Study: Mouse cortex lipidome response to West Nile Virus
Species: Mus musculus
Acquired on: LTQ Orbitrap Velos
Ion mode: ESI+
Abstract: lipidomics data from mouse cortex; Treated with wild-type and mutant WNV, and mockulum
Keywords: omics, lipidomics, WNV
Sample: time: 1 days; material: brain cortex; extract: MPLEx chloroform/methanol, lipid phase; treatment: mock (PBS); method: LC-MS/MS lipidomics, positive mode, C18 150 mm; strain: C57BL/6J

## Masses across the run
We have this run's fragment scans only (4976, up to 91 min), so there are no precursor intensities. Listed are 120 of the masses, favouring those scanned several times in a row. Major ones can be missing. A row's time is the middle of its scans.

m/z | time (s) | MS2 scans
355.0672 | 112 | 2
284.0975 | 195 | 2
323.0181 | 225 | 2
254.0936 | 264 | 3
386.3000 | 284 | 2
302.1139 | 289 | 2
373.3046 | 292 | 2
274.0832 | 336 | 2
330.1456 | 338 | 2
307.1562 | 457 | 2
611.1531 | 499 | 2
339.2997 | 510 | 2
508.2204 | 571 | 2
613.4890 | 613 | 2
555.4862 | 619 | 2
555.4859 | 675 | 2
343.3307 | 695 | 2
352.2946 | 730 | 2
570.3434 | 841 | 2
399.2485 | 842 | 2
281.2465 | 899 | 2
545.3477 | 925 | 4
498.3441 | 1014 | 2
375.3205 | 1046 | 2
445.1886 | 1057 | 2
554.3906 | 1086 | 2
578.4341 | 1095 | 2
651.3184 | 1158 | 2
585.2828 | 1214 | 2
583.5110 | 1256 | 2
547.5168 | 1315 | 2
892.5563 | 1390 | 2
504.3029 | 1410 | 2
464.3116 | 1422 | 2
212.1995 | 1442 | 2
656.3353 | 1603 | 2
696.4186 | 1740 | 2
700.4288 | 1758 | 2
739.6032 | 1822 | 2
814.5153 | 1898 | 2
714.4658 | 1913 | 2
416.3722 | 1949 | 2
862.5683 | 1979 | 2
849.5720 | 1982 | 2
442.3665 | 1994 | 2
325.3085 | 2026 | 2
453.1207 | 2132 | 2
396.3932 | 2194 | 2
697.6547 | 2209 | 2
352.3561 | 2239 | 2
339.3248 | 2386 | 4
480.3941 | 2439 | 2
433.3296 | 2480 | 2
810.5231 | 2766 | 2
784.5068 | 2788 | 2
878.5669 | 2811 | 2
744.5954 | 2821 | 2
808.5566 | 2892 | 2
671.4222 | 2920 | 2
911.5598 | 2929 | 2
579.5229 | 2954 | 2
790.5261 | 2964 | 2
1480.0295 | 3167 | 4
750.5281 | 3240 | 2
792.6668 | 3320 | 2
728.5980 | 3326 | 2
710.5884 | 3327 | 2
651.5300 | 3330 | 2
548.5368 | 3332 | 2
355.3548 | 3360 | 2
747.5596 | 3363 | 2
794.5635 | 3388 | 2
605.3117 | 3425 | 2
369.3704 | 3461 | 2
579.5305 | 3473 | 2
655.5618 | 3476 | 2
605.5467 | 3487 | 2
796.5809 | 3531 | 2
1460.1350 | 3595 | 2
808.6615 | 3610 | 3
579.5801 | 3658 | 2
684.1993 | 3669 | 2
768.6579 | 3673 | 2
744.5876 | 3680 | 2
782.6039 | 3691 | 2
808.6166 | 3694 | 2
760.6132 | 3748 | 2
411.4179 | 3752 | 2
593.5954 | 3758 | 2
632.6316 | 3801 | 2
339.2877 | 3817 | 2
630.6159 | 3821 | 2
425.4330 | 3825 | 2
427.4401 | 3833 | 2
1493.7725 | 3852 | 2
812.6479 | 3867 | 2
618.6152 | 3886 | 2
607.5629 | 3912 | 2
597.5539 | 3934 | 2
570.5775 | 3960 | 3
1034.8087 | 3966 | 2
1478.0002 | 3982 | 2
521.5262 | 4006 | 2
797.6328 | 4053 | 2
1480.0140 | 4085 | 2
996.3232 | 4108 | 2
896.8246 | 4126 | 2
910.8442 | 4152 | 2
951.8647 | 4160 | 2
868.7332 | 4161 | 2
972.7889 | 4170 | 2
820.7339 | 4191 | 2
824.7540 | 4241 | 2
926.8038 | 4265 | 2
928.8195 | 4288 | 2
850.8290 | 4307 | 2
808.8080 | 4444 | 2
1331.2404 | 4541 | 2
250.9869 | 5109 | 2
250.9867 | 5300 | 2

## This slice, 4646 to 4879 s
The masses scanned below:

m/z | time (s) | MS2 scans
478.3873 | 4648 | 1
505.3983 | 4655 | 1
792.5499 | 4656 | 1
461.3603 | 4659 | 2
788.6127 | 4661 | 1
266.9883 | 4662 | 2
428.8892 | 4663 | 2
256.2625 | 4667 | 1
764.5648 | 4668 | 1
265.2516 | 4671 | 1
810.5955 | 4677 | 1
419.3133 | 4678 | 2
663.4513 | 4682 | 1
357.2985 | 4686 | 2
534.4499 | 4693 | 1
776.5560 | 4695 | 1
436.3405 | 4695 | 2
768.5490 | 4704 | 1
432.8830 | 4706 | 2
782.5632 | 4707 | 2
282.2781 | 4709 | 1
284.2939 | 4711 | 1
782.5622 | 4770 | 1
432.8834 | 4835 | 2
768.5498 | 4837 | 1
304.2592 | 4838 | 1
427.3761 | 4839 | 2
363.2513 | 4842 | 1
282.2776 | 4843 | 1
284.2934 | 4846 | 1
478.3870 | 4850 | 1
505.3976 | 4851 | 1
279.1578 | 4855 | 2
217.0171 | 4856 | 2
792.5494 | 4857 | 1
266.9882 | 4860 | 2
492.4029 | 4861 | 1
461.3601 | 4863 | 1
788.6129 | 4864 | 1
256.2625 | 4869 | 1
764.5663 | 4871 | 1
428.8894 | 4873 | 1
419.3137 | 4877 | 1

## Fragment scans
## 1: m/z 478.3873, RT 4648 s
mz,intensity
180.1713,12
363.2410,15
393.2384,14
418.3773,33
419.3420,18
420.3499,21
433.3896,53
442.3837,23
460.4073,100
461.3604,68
Best ion formula, uncertain: C29H52NO4+.

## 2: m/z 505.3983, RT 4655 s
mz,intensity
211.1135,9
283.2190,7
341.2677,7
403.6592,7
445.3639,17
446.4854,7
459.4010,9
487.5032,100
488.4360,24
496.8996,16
Best ion formula, uncertain: C30H53N2O4+. A better scan would help confirm this.

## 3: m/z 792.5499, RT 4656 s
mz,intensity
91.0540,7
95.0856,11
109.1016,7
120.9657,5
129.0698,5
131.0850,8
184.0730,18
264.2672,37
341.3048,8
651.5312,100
Composition C45H79NO8P+; not identified further.

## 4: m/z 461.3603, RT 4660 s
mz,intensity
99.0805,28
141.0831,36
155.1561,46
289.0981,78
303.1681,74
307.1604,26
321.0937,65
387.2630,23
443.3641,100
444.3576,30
Best ion formula, uncertain: C29H49O4+. A better scan would help confirm this. Some main peaks are unassigned, so the spectrum may be mixed.

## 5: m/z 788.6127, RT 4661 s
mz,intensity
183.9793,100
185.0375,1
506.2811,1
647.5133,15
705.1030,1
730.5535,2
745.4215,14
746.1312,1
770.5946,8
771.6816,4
Likely the lipid PC 36:1 (C44H86NO8P, [M+H]+). (p = 0.71)

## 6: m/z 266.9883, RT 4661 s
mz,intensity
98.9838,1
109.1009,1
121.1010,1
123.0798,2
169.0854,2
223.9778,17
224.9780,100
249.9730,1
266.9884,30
Reads as inorganic or metal-containing ion. (p = 0.80)

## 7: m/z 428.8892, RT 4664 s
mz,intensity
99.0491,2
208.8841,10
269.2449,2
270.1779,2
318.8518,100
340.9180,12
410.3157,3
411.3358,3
Composition C9H16Cl6O4P+; not identified further. A better scan would help confirm this.

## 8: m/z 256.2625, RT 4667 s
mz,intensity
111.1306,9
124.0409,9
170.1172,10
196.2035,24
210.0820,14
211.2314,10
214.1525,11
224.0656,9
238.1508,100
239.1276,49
Best ion formula, uncertain: C16H34NO+.

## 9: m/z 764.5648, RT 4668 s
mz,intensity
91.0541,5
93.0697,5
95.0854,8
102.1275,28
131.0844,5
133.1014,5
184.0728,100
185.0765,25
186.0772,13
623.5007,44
By mass alone: 102.1275 C6H16N+, 95.0854 C7H11+, 93.0697 C7H9+.

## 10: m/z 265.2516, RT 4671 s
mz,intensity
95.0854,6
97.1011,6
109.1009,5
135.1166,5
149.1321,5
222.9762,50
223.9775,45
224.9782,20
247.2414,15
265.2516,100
Composition C18H33O+; not identified further.

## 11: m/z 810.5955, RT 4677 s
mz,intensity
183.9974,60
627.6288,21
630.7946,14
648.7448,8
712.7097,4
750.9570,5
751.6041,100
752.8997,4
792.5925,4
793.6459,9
Best ion formula, uncertain: C46H85NO8P+.

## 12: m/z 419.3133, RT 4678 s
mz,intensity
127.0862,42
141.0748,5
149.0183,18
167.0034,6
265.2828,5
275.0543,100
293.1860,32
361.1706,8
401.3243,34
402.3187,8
Best ion formula, uncertain: C26H43O4+. A better scan would help confirm this. Some main peaks are unassigned, so the spectrum may be mixed.

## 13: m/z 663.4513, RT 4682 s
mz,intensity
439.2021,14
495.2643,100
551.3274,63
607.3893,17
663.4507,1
[M+H]+ of C42H63O4P, probably Tris(2,4-di-tert-butylphenyl)phosphate, CC(C)(C)c1ccc(OP(=O)(Oc2ccc(C(C)(C)C)cc2C(C)(C)C)Oc2ccc(C(C)(C)C)cc2C(C)(C)C)c(C(C)(C)C)c1. (p = 0.80). Likely class: Organic phosphoric acids and derivatives.
Ranked candidates for C42H63O4P [M+H]+: Tris(2,4-di-tert-butylphenyl)phosphate, CC(C)(C)c1ccc(OP(=O)(Oc2ccc(C(C)(C)C)cc2C(C)(C)C)Oc2ccc(C(C)(C)C)cc2C(C)(C)C)c(C(C)(C)C)c1, p=0.80 | tris(3,5-ditert-butylphenyl) phosphate, CC(C)(C)c1cc(OP(=O)(Oc2cc(C(C)(C)C)cc(C(C)(C)C)c2)Oc2cc(C(C)(C)C)cc(C(C)(C)C)c2)cc(C(C)(C)C)c1, p=0.04 | other, p=0.16
Peaks: 439.2021 C26H32O4P+ | 495.2643 C30H40O4P+ | 551.3274 C34H48O4P+ | 607.3893 C38H56O4P+ loss of C4H8 | 663.4507 precursor

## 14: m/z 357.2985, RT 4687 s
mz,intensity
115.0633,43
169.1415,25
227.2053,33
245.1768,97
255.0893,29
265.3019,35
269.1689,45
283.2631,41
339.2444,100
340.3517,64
Best ion formula, uncertain: C21H41O4+. Some main peaks are unassigned, so the spectrum may be mixed.

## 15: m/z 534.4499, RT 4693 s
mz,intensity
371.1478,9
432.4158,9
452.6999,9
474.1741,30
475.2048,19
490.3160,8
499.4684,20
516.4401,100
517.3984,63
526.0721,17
Best ion formula, uncertain: C33H60NO4+.

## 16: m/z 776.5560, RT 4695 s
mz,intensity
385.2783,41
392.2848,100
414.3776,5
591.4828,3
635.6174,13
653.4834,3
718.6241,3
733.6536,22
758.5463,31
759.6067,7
Best ion formula, uncertain: C45H79NO7P+. A better scan would help confirm this. (p = 0.78).
Peaks: 758.5463 C45H77NO6P+ loss of H2O

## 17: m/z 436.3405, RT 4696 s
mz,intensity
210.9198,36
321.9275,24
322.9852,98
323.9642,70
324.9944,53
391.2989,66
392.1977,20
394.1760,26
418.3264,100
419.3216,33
Best ion formula, uncertain: C26H46NO4+. Some main peaks are unassigned, so the spectrum may be mixed.

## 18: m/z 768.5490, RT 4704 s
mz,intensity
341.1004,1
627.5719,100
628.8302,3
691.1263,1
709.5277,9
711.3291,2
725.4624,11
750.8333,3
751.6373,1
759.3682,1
Best ion formula, uncertain: C43H79NO8P+. A better scan would help confirm this. (p = 0.70).
Peaks: 627.5719 C42H75O3+

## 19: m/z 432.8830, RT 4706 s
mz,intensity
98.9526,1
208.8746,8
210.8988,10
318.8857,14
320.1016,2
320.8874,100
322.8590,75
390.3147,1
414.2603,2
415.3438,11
Reads as inorganic or metal-containing ion. A better scan would help confirm this. (p = 0.76)

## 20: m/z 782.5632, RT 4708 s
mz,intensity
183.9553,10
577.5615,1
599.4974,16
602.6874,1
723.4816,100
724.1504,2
Best ion formula, uncertain: C42H82NNaO8P+.

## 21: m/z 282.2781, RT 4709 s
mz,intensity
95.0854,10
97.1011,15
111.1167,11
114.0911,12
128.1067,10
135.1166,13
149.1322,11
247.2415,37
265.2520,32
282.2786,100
Tentatively the lipid FA 18:1 amide (C18H35NO, [M+H]+). (p = 0.53).
Peaks: 95.0854 C7H11+ | 97.1011 C7H13+ | 111.1167 C8H15+ | 114.0911 C6H12NO+ | 128.1067 C7H14NO+ | 135.1166 C10H15+ | 149.1322 C11H17+ | 247.2415 C18H31+ loss of H2O + NH3 | 265.2520 C18H33O+ loss of NH3 | 282.2786 precursor

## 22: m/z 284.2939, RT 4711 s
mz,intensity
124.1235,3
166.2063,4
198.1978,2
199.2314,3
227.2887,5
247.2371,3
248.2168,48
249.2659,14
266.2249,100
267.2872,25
Best ion formula, uncertain: C18H38NO+. A better scan would help confirm this. Some main peaks are unassigned, so the spectrum may be mixed.

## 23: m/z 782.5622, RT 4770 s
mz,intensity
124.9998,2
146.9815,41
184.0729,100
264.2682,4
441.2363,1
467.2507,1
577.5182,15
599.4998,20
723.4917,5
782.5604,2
Composition C42H82NNaO8P+; not identified further. (p = 0.97). Likely class: Glycerophospholipids.
Peaks: 146.9815 C2H5NaO4P+ | 264.2682 C18H34N+ | 723.4917 C39H73NaO8P+ loss of C3H9N | 782.5604 precursor

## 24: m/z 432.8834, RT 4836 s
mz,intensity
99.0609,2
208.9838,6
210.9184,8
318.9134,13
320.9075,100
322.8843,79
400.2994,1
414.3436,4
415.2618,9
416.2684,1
Reads as inorganic or metal-containing ion. A better scan would help confirm this. (p = 0.78)

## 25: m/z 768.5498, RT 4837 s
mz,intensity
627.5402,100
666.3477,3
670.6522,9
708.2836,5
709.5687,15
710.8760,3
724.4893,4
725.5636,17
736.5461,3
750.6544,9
Composition C43H79NO8P+; not identified further.

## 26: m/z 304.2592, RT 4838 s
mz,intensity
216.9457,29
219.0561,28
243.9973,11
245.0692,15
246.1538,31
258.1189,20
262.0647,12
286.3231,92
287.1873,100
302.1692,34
Composition C18H35NNaO+; not identified further. This ion alone may not settle the call. Some main peaks are unassigned, so the spectrum may be mixed.

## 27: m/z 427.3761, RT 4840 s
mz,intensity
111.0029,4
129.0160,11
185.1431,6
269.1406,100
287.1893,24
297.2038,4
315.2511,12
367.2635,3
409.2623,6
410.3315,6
Composition C26H51O4+; not identified further. A better scan would help confirm this. Some main peaks are unassigned, so the spectrum may be mixed.

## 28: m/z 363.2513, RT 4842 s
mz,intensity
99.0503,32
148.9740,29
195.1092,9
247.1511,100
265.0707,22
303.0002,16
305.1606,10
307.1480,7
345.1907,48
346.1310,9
Best ion formula, uncertain: C22H35O4+. A better scan would help confirm this. Some main peaks are unassigned, so the spectrum may be mixed.

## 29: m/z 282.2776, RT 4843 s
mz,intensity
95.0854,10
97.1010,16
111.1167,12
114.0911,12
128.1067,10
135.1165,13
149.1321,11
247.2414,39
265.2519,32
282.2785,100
Tentatively the lipid FA 18:1 amide (C18H35NO, [M+H]+). (p = 0.53).
Peaks: 95.0854 C7H11+ | 97.1010 C7H13+ | 111.1167 C8H15+ | 114.0911 C6H12NO+ | 128.1067 C7H14NO+ | 135.1165 C10H15+ | 149.1321 C11H17+ | 247.2414 C18H31+ loss of H2O + NH3 | 265.2519 C18H33O+ loss of NH3 | 282.2785 precursor

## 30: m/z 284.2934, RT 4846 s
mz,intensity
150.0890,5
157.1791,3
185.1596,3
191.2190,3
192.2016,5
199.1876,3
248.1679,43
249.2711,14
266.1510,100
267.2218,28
Best ion formula, uncertain: C18H38NO+. Some main peaks are unassigned, so the spectrum may be mixed.

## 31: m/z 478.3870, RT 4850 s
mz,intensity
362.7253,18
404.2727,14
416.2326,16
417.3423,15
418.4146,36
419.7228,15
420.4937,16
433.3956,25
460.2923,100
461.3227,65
Best ion formula, uncertain: C29H52NO4+.

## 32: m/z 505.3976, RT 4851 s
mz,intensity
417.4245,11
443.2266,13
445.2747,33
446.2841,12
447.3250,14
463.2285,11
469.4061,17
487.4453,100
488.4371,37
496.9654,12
Best ion formula, uncertain: C30H53N2O4+. A better scan would help confirm this. Some main peaks are unassigned, so the spectrum may be mixed.

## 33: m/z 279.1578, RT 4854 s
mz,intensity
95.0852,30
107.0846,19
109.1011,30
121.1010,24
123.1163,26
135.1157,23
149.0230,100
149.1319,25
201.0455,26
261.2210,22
Ion C16H23O4+, likely [M+H]+ of C16H22O4; structure open. (p = 0.97). Likely class: Benzene and substituted derivatives.
Peaks: 95.0852 C7H11+ | 107.0846 C8H11+ | 109.1011 C8H13+ | 121.1010 C9H13+ | 123.1163 C9H15+ | 135.1157 C10H15+ | 149.0230 C8H5O3+ | 149.1319 C11H17+

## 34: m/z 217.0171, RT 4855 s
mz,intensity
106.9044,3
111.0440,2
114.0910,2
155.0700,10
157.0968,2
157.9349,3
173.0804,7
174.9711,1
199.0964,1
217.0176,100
Neutral losses: C3H6 to 174.9711. By mass alone: 111.0440 C6H7O2+.

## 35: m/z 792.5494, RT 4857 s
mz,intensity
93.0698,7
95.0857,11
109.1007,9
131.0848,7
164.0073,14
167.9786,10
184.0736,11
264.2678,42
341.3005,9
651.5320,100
Composition C45H79NO8P+; not identified further.

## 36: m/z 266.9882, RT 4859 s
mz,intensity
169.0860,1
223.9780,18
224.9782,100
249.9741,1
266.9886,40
Reads as inorganic or metal-containing ion. (p = 0.80)

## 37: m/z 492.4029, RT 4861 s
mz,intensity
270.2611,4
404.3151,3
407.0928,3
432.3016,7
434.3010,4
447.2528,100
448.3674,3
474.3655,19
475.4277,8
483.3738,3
Best ion formula, uncertain: C30H54NO4+. A better scan would help confirm this. Some main peaks are unassigned, so the spectrum may be mixed.

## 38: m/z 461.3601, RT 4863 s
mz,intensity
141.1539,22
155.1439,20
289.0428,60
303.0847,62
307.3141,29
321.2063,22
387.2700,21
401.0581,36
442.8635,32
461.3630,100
Best ion formula, uncertain: C29H49O4+. A better scan would help confirm this. Some main peaks are unassigned, so the spectrum may be mixed.

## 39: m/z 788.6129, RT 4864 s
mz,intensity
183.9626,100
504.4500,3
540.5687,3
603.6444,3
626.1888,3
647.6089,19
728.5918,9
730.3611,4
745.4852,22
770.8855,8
Best ion formula, uncertain: C44H87NO8P+.

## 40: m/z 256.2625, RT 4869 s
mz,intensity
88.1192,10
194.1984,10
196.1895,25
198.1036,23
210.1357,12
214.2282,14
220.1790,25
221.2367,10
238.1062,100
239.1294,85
Best ion formula, uncertain: C16H34NO+. A better scan would help confirm this. Some main peaks are unassigned, so the spectrum may be mixed.

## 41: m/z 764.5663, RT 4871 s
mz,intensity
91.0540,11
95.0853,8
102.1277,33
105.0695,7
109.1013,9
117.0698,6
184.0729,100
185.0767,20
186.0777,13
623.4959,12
By mass alone: 117.0698 C9H9+, 109.1013 C8H13+, 105.0695 C8H9+, 102.1277 C6H16N+, 95.0853 C7H11+, 91.0540 C7H7+.

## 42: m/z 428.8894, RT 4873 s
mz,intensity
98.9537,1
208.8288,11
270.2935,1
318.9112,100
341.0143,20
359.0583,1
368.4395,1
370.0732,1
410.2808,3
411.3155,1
Composition C9H16Cl6O4P+; not identified further. A better scan would help confirm this.

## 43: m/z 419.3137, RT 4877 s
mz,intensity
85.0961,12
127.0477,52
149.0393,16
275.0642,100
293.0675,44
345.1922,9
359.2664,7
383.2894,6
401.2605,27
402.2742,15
Best ion formula, uncertain: C26H43O4+. A better scan would help confirm this. Some main peaks are unassigned, so the spectrum may be mixed.

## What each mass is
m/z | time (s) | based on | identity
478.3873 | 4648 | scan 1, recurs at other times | tentatively C29H52NO4+ (perhaps background, or a peak's tail)
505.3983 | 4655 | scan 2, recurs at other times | tentatively C30H53N2O4+ (perhaps background, or a peak's tail)
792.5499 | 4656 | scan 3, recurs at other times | probably C45H79NO8P+ (perhaps background, or a peak's tail)
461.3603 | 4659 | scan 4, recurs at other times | tentatively C29H49O4+ (the spectrum may be mixed) (perhaps background, or a peak's tail)
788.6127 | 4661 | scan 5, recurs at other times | likely PC 36:1, C44H86NO8P [M+H]+ (perhaps background, or a peak's tail)
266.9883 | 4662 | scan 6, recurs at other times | probably an inorganic or metal-containing ion (perhaps background, or a peak's tail)
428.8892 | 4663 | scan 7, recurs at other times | probably C9H16Cl6O4P+ (perhaps background, or a peak's tail)
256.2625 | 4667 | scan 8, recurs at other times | tentatively C16H34NO+ (perhaps background, or a peak's tail)
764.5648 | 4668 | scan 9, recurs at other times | not assigned (perhaps background, or a peak's tail)
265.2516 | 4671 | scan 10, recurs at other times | probably C18H33O+ (perhaps background, or a peak's tail)
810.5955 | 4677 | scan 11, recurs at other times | tentatively C46H85NO8P+ (perhaps background, or a peak's tail)
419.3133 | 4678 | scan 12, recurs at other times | tentatively C26H43O4+ (the spectrum may be mixed) (perhaps background, or a peak's tail)
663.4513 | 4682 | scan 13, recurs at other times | likely Tris(2,4-di-tert-butylphenyl)phosphate, C42H63O4P [M+H]+, usually a lab contaminant (perhaps background, or a peak's tail)
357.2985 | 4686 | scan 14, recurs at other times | tentatively C21H41O4+ (the spectrum may be mixed) (perhaps background, or a peak's tail)
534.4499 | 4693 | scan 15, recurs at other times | tentatively C33H60NO4+ (perhaps background, or a peak's tail)
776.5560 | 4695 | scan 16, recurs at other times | tentatively C45H79NO7P+ (perhaps background, or a peak's tail)
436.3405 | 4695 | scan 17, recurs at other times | tentatively C26H46NO4+ (the spectrum may be mixed) (perhaps background, or a peak's tail)
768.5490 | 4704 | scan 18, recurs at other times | tentatively C43H79NO8P+ (perhaps background, or a peak's tail)
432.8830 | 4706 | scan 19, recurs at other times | probably an inorganic or metal-containing ion (perhaps background, or a peak's tail)
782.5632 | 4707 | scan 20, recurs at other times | tentatively C42H82NNaO8P+ (perhaps background, or a peak's tail)
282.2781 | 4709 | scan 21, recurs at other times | tentatively FA 18:1 amide, C18H35NO [M+H]+, usually a lab contaminant (perhaps background, or a peak's tail)
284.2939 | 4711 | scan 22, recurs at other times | tentatively C18H38NO+ (the spectrum may be mixed) (perhaps background, or a peak's tail)
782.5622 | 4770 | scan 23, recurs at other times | C42H82NNaO8P+ (perhaps background, or a peak's tail)
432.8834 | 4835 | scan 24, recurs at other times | probably an inorganic or metal-containing ion (perhaps background, or a peak's tail)
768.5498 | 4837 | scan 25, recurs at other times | probably C43H79NO8P+ (perhaps background, or a peak's tail)
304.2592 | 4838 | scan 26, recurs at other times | probably C18H35NNaO+ (the spectrum may be mixed) (perhaps background, or a peak's tail)
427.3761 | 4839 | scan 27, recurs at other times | probably C26H51O4+ (the spectrum may be mixed) (perhaps background, or a peak's tail)
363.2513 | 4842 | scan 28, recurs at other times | tentatively C22H35O4+ (the spectrum may be mixed) (perhaps background, or a peak's tail)
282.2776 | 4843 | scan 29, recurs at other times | tentatively FA 18:1 amide, C18H35NO [M+H]+, usually a lab contaminant (perhaps background, or a peak's tail)
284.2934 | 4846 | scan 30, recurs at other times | tentatively C18H38NO+ (the spectrum may be mixed) (perhaps background, or a peak's tail)
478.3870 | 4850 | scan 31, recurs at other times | tentatively C29H52NO4+ (perhaps background, or a peak's tail)
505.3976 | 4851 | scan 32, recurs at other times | tentatively C30H53N2O4+ (the spectrum may be mixed) (perhaps background, or a peak's tail)
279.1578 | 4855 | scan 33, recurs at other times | probably C16H22O4 [M+H]+ (perhaps background, or a peak's tail)
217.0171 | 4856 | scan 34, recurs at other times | not assigned (perhaps background, or a peak's tail)
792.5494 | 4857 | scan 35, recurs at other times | probably C45H79NO8P+ (perhaps background, or a peak's tail)
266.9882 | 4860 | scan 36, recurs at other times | probably an inorganic or metal-containing ion (perhaps background, or a peak's tail)
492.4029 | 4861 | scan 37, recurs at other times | tentatively C30H54NO4+ (the spectrum may be mixed) (perhaps background, or a peak's tail)
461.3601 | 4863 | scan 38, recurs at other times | tentatively C29H49O4+ (the spectrum may be mixed) (perhaps background, or a peak's tail)
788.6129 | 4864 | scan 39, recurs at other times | tentatively C44H87NO8P+ (perhaps background, or a peak's tail)
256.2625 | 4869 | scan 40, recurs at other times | tentatively C16H34NO+ (the spectrum may be mixed) (perhaps background, or a peak's tail)
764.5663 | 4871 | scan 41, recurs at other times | not assigned (perhaps background, or a peak's tail)
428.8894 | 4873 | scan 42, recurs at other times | probably C9H16Cl6O4P+ (perhaps background, or a peak's tail)
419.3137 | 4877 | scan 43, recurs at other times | tentatively C26H43O4+ (the spectrum may be mixed) (perhaps background, or a peak's tail)